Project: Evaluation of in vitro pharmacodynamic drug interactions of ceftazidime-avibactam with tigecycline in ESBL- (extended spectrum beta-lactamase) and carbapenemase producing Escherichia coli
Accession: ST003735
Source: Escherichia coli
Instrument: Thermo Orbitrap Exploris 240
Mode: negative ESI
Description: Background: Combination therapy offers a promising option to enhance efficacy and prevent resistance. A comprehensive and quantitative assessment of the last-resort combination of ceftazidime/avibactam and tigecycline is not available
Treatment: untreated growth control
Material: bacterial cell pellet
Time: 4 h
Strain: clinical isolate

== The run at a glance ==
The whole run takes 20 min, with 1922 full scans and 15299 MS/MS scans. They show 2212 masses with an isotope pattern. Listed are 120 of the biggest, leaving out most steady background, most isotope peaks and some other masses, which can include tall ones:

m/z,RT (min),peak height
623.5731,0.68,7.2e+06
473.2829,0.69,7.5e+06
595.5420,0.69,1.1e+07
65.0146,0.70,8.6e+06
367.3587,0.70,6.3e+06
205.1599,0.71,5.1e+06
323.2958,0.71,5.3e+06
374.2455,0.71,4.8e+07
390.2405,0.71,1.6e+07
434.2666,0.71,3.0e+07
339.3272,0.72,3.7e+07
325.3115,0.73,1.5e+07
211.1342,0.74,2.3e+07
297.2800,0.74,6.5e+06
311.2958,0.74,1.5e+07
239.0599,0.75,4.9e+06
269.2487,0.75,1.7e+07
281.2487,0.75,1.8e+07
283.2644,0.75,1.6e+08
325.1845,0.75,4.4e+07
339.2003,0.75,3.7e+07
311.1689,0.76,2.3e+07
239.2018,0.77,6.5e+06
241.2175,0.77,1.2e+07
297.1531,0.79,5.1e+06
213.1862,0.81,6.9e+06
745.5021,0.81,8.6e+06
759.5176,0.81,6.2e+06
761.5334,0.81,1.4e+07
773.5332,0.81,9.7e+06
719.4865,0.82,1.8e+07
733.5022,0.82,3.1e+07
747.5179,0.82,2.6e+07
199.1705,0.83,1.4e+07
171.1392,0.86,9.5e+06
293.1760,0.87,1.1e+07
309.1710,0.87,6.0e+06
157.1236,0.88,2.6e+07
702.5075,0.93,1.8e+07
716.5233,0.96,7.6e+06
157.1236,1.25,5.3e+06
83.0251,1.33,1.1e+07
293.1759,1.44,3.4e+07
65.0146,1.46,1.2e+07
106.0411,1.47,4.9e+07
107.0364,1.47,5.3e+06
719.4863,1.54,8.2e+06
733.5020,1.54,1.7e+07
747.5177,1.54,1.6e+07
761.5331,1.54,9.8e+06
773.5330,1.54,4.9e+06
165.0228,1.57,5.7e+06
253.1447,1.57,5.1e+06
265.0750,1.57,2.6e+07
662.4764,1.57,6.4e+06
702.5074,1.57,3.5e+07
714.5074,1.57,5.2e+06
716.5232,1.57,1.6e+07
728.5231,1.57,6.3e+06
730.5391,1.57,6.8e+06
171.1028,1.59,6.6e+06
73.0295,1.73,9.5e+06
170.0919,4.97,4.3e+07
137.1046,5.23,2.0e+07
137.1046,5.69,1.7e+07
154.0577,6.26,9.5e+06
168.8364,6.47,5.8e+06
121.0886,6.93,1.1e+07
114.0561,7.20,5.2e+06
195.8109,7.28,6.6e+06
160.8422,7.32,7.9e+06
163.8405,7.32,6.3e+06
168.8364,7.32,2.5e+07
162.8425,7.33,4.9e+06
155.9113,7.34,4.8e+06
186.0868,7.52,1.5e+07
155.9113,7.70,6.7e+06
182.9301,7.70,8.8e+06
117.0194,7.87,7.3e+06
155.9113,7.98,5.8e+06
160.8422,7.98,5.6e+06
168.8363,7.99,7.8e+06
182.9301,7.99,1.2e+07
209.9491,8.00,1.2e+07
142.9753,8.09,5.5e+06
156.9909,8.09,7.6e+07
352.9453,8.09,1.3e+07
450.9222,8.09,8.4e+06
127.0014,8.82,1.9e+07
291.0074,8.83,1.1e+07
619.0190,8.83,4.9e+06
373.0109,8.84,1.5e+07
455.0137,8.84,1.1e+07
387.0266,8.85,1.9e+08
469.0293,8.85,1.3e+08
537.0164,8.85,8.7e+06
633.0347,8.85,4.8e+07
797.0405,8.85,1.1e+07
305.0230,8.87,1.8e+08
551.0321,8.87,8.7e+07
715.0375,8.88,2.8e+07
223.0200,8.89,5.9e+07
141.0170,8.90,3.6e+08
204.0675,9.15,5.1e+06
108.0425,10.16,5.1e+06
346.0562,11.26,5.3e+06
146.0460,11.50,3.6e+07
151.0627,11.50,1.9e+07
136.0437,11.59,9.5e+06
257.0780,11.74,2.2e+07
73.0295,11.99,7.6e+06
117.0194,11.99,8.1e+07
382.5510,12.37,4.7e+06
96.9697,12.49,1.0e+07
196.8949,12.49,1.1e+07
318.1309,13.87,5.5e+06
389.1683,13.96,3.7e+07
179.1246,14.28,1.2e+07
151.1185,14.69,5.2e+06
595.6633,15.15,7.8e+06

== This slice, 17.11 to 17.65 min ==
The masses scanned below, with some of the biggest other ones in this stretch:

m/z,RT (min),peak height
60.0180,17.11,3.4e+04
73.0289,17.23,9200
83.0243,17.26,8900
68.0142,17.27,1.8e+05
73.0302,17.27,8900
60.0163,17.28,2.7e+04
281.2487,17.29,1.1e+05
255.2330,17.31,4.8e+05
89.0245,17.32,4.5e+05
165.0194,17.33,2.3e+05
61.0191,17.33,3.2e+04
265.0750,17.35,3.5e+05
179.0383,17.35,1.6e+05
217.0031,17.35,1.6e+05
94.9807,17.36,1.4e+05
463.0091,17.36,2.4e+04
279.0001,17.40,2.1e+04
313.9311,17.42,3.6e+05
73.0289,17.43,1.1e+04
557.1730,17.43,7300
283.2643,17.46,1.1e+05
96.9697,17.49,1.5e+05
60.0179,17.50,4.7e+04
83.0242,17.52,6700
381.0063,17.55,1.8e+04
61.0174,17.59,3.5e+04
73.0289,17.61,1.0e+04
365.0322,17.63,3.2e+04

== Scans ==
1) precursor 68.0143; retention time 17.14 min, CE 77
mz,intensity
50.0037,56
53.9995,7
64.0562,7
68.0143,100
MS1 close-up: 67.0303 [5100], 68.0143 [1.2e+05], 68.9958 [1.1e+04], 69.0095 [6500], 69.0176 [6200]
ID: Precursor loses H2O to 50.0037. Fragments: 53.9995 C2NO-, 50.0037 C3N-. Likely formula C3H3NO ([M-H]-, ion C3H2NO-).
Structure candidates for C3H3NO [M-H]-, most likely first:
  2-aminocycloprop-2-en-1-one, Nc1cc1=O (0.15)
  2-hydroxyprop-2-enenitrile, C=C(O)C#N (0.11)
  Propiolamide, C#CC(N)=O (0.07)
  other (0.67)

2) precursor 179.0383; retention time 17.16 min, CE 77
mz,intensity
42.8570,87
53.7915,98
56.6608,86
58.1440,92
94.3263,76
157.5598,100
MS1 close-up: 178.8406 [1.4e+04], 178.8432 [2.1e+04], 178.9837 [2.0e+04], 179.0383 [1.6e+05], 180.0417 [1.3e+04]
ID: Tentative composition C6H11O4S-. A better scan would help confirm this. Much of the strong signal is not assigned to this ion.

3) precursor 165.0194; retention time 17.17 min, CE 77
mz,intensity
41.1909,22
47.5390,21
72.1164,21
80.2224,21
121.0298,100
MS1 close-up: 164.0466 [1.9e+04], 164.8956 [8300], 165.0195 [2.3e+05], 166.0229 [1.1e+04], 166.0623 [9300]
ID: Precursor loses CO2 to 121.0298. Likely formula C8H6O4 ([M-H]-, ion C8H5O4-). A better scan would help confirm this.

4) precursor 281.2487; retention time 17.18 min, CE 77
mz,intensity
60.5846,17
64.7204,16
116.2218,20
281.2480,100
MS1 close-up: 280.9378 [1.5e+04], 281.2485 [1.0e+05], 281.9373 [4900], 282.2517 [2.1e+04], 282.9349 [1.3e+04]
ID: Ion formula C18H33O2-; adduct and structure open. A better scan would help confirm this.

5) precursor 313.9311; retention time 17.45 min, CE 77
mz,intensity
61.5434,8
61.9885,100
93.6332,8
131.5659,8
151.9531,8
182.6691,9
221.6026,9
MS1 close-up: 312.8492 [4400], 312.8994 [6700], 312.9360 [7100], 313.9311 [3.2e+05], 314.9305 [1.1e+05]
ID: Likely inorganic or metal-containing ion. A better scan would help confirm this.

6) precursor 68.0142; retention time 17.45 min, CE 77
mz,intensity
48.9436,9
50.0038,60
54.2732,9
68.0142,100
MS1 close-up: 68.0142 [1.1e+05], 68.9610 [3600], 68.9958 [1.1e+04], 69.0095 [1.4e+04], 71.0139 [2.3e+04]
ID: Precursor loses H2O to 50.0038. Likely formula C3H3NO ([M-H]-, ion C3H2NO-).
Structure candidates for C3H3NO [M-H]-, most likely first:
  2-aminocycloprop-2-en-1-one, Nc1cc1=O (0.06)
  Propiolamide, C#CC(N)=O (0.06)
  3-oxopropanenitrile, N#CCC=O (0.04)
  Acetyl cyanide, CC(=O)C#N (0.04)
  other (0.80)

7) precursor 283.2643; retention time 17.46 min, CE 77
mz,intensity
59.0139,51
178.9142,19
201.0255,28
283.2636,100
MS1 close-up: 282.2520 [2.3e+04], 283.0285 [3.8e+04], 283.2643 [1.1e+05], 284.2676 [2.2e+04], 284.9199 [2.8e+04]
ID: Likely formula C18H36O2 ([M-H]-, ion C18H35O2-).
Structure candidates for C18H36O2 [M-H]-, most likely first:
  Palmityl acetate, CCCCCCCCCCCCCCCCOC(C)=O (0.34)
  other (0.66)

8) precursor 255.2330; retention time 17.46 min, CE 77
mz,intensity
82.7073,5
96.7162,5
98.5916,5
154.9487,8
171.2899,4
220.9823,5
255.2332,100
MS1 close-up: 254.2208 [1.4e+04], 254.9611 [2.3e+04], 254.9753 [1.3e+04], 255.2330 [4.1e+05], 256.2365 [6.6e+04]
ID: Ion formula C16H31O2-; adduct and structure open. A better scan would help confirm this.

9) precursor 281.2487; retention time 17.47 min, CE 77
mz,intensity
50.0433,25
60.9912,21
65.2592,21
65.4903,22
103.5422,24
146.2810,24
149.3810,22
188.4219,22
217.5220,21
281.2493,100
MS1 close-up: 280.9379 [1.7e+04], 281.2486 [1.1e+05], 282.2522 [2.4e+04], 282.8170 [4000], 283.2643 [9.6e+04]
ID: Ion formula C18H33O2-; adduct and structure open. A better scan would help confirm this. Much of the strong signal is not assigned to this ion.

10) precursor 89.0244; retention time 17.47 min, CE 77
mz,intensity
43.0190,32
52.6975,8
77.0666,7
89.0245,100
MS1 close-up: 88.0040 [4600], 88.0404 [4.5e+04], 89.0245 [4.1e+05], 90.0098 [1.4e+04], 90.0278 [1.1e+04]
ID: Precursor loses CH2O2 to 43.0190. Ion formula C3H5O3-; adduct and structure open. A better scan would help confirm this.

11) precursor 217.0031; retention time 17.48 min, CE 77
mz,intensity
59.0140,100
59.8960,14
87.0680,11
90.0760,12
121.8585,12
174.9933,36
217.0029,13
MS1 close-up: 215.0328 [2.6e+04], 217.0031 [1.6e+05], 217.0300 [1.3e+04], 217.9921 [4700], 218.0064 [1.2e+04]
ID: Precursor loses C2H2O to 174.9933. Ranked ion formulas (unconfirmed): C4H11O6P2-, score 0.14.

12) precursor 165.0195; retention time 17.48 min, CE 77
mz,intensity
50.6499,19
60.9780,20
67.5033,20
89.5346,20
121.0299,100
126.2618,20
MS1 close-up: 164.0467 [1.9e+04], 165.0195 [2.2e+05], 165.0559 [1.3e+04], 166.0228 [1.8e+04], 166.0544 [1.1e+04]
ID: Precursor loses CO2 to 121.0299. Likely formula C8H6O4 ([M-H]-, ion C8H5O4-). A better scan would help confirm this.

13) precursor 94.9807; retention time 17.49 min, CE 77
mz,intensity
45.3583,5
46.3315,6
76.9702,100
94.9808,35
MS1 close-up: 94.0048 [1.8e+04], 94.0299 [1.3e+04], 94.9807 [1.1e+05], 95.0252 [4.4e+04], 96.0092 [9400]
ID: Precursor loses H2O to 76.9702. Likely formula CH4O3S ([M-H]-, ion CH3O3S-). A better scan would help confirm this.
Structure candidates for CH4O3S [M-H]-, most likely first:
  Methanesulfonic acid, CS(=O)(=O)O (0.29)
  C=S(=O)(O)O (0.05)
  hydroxymethanesulfinic acid, O=S(O)CO (0.03)
  other (0.63)

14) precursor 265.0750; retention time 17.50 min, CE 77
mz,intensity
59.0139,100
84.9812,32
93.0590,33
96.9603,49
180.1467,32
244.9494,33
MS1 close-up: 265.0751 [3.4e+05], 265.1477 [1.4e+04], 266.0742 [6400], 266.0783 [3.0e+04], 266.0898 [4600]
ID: Likely formula C10H18O6S ([M-H]-, ion C10H17O6S-). A better scan would help confirm this.

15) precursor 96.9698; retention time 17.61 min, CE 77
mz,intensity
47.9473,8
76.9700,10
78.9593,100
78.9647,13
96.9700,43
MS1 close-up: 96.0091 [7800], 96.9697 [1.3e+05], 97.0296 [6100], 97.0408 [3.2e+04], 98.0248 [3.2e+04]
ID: Precursor loses H2O to 78.9593. Tentative composition CH2ClO3-. A better scan would help confirm this.

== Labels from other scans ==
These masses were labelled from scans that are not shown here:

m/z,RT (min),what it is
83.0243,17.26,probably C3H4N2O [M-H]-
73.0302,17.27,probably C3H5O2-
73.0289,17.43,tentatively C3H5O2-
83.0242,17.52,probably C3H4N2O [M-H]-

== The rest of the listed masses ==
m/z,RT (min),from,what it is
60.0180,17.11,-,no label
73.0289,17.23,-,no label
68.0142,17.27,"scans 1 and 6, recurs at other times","probably C3H3NO [M-H]- (perhaps background, or a peak's tail)"
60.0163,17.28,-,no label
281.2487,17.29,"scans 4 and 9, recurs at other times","probably C18H33O2- (perhaps background, or a peak's tail)"
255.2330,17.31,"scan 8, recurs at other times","probably C16H31O2- (perhaps background, or a peak's tail)"
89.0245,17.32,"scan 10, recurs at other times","probably C3H5O3- (perhaps background, or a peak's tail)"
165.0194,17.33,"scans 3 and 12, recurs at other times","probably C8H6O4 [M-H]- (perhaps background, or a peak's tail)"
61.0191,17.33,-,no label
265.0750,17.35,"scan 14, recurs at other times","probably C10H18O6S [M-H]- (perhaps background, or a peak's tail)"
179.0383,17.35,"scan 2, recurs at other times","tentatively C6H11O4S- (the spectrum may be mixed) (perhaps background, or a peak's tail)"
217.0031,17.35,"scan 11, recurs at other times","no label (perhaps background, or a peak's tail)"
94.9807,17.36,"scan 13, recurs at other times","probably CH4O3S [M-H]- (perhaps background, or a peak's tail)"
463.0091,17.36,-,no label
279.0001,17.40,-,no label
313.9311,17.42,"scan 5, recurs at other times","probably an inorganic or metal-containing ion (perhaps background, or a peak's tail)"
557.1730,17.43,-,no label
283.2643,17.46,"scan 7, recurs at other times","probably C18H36O2 [M-H]- (perhaps background, or a peak's tail)"
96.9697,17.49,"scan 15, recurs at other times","tentatively CH2ClO3- (perhaps background, or a peak's tail)"
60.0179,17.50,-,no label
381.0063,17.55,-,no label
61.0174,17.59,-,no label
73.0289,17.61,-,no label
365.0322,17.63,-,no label